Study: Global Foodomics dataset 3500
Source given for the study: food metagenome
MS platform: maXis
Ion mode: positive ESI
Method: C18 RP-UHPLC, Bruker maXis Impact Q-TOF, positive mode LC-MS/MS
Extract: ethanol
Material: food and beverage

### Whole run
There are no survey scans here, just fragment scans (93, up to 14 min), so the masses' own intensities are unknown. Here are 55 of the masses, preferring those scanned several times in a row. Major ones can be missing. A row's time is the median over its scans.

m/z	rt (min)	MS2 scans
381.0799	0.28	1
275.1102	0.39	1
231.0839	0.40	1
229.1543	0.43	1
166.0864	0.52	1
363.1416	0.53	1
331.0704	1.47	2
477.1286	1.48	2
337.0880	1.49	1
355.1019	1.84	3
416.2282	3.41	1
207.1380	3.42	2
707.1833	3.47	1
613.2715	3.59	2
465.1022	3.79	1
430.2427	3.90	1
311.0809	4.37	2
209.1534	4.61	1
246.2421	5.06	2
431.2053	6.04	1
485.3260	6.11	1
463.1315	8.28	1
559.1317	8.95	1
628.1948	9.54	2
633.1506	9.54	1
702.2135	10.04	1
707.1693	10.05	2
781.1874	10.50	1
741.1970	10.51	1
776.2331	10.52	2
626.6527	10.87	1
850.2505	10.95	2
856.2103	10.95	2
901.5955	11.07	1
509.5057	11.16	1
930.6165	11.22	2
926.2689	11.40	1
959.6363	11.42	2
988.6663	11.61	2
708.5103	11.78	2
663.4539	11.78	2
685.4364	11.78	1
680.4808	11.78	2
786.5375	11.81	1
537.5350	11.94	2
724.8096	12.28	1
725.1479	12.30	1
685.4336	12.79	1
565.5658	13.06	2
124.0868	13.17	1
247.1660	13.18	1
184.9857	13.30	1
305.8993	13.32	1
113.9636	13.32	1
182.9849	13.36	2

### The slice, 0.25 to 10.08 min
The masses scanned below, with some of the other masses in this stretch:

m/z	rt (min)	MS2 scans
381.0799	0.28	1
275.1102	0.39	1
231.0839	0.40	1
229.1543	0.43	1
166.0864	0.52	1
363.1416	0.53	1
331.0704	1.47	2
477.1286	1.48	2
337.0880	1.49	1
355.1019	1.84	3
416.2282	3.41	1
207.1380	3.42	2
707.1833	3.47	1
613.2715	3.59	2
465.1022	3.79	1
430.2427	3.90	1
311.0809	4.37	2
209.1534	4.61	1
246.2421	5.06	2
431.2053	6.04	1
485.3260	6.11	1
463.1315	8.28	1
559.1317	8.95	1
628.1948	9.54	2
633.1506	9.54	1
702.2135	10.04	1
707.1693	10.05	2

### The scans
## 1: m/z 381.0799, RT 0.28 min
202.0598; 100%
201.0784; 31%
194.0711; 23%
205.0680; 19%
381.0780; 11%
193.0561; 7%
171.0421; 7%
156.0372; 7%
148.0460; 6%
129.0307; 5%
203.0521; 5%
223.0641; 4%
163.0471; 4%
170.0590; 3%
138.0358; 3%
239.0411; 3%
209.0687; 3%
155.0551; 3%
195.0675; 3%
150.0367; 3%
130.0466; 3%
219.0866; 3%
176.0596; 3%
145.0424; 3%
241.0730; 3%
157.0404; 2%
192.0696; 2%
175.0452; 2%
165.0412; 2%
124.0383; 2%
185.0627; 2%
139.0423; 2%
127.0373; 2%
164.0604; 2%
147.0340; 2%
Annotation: Tentative composition C15H18NaO10+. This scan alone may not settle the call.
Peak formulas, by exact mass: m/z 129.0307 C7H6NaO+; m/z 171.0421 C9H8NaO2+; m/z 194.0711 C12H11NaO+•; m/z 202.0598 C10H11NaO3+•; m/z 203.0521 C6H12NaO6+; m/z 381.0780 precursor

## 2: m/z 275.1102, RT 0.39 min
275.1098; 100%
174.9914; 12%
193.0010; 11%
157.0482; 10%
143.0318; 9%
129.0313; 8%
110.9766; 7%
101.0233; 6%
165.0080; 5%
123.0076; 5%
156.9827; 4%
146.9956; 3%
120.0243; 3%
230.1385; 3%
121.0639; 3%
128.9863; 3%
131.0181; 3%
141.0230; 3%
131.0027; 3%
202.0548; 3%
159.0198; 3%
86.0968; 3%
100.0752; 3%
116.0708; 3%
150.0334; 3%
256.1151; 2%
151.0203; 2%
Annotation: Fragments with one fitting formula: 116.0708 C5H10NO2+, 86.0968 C5H12N+. Often a marker: 86.0968 (leucine or isoleucine immonium); isomers are possible.

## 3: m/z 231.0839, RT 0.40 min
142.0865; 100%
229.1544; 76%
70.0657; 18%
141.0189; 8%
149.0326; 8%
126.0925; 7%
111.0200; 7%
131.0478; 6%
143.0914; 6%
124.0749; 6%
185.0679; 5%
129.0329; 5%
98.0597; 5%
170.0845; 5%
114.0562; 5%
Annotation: Fragments with one fitting formula: 70.0657 C4H8N+. Often a marker: 70.0657 (proline immonium); isomers are possible.

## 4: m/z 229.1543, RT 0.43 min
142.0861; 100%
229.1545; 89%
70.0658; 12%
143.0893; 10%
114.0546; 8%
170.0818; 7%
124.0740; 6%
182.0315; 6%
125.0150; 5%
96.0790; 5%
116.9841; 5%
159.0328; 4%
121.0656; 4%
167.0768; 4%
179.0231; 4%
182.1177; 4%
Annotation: [M]+ of C11H21N2O3; best candidate, uncertain: Tmap, CC(C(=O)N1CCCC1C(=O)[O-])[N+](C)(C)C.
Peak formulas, by exact mass: m/z 70.0658 C4H8N+; m/z 114.0546 C5H8NO2+; m/z 121.0656 C8H9O+; m/z 142.0861 C7H12NO2+ (C4H9NO lost); m/z 170.0818 C8H12NO3+ (C3H9N lost); m/z 229.1545 precursor
Candidates, with the chance of each: Tmap, CC(C(=O)N1CCCC1C(=O)[O-])[N+](C)(C)C as [M]+: 0.66; C[N+](C)(C)CCC(=O)N1CCCC1C(=O)O as [M]+ (in silico): 0.03; something else: 0.31

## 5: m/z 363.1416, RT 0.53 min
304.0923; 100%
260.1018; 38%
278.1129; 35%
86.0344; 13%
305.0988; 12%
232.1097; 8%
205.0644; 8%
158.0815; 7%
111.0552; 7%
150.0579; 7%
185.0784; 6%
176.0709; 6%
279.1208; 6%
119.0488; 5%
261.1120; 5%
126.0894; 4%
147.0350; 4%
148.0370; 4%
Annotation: Fragments with one fitting formula: 158.0815 C7H12NO3+, 111.0552 C5H7N2O+. Ranked ion formulas (unconfirmed): C15H19N6O5+, score 0.18.

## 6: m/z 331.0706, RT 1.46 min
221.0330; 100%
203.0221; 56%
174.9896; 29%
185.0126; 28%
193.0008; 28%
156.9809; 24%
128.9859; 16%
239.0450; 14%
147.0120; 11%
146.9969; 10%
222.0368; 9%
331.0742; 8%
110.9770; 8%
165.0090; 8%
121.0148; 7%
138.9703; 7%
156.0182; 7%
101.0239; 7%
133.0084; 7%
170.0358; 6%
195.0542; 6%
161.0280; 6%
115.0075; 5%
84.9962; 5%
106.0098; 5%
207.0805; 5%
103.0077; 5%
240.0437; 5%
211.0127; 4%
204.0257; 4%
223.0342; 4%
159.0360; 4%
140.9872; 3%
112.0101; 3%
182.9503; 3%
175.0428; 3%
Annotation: Likely calcium adduct ion: CaC12H19O8+.

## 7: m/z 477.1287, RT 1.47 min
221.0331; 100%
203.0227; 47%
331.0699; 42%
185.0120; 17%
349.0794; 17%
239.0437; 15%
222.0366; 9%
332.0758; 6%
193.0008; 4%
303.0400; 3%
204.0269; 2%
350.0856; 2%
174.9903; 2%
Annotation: Likely metal adduct ion. This scan alone may not settle the call.

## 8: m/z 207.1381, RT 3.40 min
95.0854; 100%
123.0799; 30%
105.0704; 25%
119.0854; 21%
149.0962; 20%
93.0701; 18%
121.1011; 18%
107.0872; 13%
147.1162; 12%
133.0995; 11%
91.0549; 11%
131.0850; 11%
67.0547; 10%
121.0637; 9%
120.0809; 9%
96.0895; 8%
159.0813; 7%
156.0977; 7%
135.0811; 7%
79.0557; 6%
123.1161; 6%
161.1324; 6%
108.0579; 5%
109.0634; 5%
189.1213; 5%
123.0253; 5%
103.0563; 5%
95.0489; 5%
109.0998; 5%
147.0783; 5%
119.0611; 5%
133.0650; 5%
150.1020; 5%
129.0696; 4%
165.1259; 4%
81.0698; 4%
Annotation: Ion C13H19O2+, likely [M+H]+ of C13H18O2; structure open.
Peak formulas, by exact mass: m/z 67.0547 C5H7+; m/z 81.0698 C6H9+; m/z 91.0549 C7H7+; m/z 93.0701 C7H9+; m/z 95.0489 C6H7O+; m/z 95.0854 C7H11+; m/z 105.0704 C8H9+; m/z 119.0854 C9H11+ (C4H8O2 lost); m/z 121.1011 C9H13+ (C4H6O2 lost); m/z 123.0799 C8H11O+ (C5H8O lost); m/z 123.1161 C9H15+ (C4H4O2 lost); m/z 129.0696 C10H9+; m/z 131.0850 C10H11+ (C3H8O2 lost); m/z 133.0650 C9H9O+ (C4H10O lost); m/z 135.0811 C9H11O+ (C4H8O lost); m/z 147.1162 C11H15+ (C2H4O2 lost); m/z 149.0962 C10H13O+ (C3H6O lost); m/z 159.0813 C11H11O+; m/z 161.1324 C12H17+ (CH2O2 lost)
Candidates for C13H18O2 [M+H]+, with the chance of each: 4-Oxo-b-ionone, CC(=O)C=CC1=C(C)C(=O)CCC1(C)C: 0.06; 3,5,5-trimethyl-4-[(E)-3-oxobut-1-enyl]cyclohex-3-en-1-one, CC(=O)C=CC1=C(C)CC(=O)CC1(C)C: 0.04; something else: 0.90

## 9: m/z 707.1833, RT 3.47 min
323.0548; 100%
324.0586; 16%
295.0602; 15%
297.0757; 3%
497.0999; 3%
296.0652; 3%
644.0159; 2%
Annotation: Tentative composition C32H35O18+.
Peak formulas, by exact mass: m/z 295.0602 C17H11O5+; m/z 323.0548 C18H11O6+

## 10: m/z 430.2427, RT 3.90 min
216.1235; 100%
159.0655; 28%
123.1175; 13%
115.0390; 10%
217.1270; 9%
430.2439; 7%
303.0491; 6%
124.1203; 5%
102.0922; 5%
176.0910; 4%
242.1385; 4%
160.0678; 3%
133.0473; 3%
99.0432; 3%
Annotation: [M+H]+ of C21H35NO8, probably COC(=O)CCC(=O)OCCN1C(C)(C)CC(OC(=O)CCC(=O)OC)CC1(C)C.
Peak formulas, by exact mass: m/z 102.0922 C5H12NO+; m/z 115.0390 C5H7O3+; m/z 123.1175 C9H15+; m/z 159.0655 C7H11O4+; m/z 176.0910 C7H14NO4+; m/z 216.1235 C10H18NO4+; m/z 430.2439 precursor
Candidates for C21H35NO8 [M+H]+, with the chance of each: COC(=O)CCC(=O)OCCN1C(C)(C)CC(OC(=O)CCC(=O)OC)CC1(C)C: 0.78; something else: 0.22

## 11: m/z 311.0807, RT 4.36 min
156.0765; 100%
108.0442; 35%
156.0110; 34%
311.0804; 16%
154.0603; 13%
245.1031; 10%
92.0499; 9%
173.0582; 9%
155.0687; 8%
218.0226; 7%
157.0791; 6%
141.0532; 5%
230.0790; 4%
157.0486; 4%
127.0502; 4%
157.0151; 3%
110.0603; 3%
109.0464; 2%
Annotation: [M+H]+ of C12H14N4O4S, probably Sulfadimethoxine, COc1cc(NS(=O)(=O)c2ccc(N)cc2)nc(OC)n1.
Peak formulas, by exact mass: m/z 92.0499 C6H6N+; m/z 108.0442 C6H6NO+; m/z 154.0603 C6H8N3O2+; m/z 156.0110 C6H6NO2S+; m/z 156.0765 C6H10N3O2+; m/z 218.0226 C6H8N3O4S+ (C6H7N lost); m/z 245.1031 C12H13N4O2+ (H2O2S lost); m/z 311.0804 precursor
Candidates for C12H14N4O4S [M+H]+, with the chance of each: Sulfadimethoxine, COc1cc(NS(=O)(=O)c2ccc(N)cc2)nc(OC)n1: 0.79; sulphamoprine, COc1cc(OC)nc(NS(=O)(=O)c2ccc(N)cc2)n1: 0.09; Sulfadoxine, COc1ncnc(NS(=O)(=O)c2ccc(N)cc2)c1OC: 0.05; something else: 0.07

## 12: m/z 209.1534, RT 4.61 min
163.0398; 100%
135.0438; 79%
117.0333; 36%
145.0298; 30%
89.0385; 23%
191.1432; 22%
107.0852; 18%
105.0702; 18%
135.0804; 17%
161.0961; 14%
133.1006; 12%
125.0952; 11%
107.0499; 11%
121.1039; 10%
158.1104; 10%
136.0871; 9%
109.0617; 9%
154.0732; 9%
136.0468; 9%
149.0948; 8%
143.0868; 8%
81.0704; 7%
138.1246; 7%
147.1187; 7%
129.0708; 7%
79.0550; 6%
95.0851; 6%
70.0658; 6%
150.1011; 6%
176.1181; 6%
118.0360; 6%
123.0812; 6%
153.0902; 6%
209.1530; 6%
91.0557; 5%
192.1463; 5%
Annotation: Ion C13H21O2+, likely [M+H]+ of C13H20O2; structure open. Much of the strong signal is not assigned to this ion.

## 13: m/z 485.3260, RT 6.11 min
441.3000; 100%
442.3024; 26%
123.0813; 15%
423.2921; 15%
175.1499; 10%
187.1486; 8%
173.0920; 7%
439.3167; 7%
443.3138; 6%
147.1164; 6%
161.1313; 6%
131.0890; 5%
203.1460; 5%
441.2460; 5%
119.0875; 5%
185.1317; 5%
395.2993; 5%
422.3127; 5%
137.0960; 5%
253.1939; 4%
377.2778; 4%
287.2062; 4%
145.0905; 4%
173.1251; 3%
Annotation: The ion is C30H45O5+. This scan alone may not settle the call.
Peak formulas, by exact mass: m/z 123.0813 C8H11O+; m/z 137.0960 C9H13O+; m/z 147.1164 C11H15+; m/z 185.1317 C14H17+; m/z 187.1486 C14H19+; m/z 253.1939 C19H25+; m/z 441.3000 C28H41O4+ (C2H4O lost); m/z 443.3138 C28H43O4+ (C2H2O lost)
Candidates for C30H44O5 [M+H]+, with the chance of each: CC1(C(=O)O)CCC2(C)CCC3(C)C(=CC(=O)C4C5(C)CCC(=O)OC(C)(C)C5CCC43C)C2C1: 0.07; CC1(C(=O)O)CCC2(C)CCC3(C)C(CC(=O)C4C5(C)C=C(O)C(=O)C(C)(C)C5CCC43C)C2C1: 0.04; something else: 0.89

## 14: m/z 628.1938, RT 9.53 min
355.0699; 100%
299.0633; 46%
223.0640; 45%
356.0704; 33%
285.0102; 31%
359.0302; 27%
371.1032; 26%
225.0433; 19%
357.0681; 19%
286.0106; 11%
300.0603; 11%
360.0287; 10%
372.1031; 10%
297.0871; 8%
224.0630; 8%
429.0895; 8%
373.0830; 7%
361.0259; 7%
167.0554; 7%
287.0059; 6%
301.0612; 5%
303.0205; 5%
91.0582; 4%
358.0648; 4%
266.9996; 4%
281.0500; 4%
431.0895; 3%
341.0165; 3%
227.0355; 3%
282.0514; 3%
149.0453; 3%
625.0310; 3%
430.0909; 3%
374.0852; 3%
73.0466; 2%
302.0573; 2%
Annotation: Likely siloxane background ion.

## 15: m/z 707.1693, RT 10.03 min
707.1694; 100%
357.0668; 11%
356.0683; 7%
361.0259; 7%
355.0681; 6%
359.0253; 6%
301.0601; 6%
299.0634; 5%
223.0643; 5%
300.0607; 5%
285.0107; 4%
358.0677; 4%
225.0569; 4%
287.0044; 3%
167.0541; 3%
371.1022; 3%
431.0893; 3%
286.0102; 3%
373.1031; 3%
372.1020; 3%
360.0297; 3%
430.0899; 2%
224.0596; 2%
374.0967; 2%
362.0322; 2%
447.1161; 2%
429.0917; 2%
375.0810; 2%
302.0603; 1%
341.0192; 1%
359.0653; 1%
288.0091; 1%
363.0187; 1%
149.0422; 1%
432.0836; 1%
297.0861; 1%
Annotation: Likely siloxane background ion. This scan alone may not settle the call.

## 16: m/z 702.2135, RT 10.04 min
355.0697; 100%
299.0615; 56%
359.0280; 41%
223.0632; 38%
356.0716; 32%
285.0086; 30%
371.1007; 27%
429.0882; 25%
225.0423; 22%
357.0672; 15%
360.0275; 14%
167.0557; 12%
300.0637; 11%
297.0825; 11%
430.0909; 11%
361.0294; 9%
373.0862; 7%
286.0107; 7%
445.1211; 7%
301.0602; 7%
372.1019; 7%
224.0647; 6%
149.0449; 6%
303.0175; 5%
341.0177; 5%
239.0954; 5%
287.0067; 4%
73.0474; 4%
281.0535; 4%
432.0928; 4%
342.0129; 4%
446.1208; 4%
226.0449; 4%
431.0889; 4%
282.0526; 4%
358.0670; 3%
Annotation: Likely siloxane background ion.

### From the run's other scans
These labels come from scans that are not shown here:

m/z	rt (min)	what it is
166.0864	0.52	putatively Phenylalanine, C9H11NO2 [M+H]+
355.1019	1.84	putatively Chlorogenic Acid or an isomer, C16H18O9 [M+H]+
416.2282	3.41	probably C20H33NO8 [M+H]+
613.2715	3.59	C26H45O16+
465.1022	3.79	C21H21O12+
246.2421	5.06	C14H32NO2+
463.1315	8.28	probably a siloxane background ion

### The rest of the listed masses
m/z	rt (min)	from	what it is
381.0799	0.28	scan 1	tentatively C15H18NaO10+
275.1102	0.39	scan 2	no label
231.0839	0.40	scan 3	no label
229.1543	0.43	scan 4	tentatively Tmap, C11H21N2O3 [M]+
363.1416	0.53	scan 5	no label
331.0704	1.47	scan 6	probably a calcium adduct ion
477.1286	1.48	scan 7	probably a metal adduct ion
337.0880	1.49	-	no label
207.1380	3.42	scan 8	probably C13H18O2 [M+H]+
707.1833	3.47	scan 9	tentatively C32H35O18+
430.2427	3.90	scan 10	likely COC(=O)CCC(=O)OCCN1C(C)(C)CC(OC(=O)CCC(=O)OC)CC1(C)C, C21H35NO8 [M+H]+, usually a lab contaminant
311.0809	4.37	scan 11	likely Sulfadimethoxine, C12H14N4O4S [M+H]+, often an added standard
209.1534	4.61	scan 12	probably C13H20O2 [M+H]+ (the spectrum may be mixed)
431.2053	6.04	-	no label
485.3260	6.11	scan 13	probably C30H45O5+
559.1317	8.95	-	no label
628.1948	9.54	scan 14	probably a siloxane background ion
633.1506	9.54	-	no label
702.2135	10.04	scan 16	probably a siloxane background ion
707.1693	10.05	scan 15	probably a siloxane background ion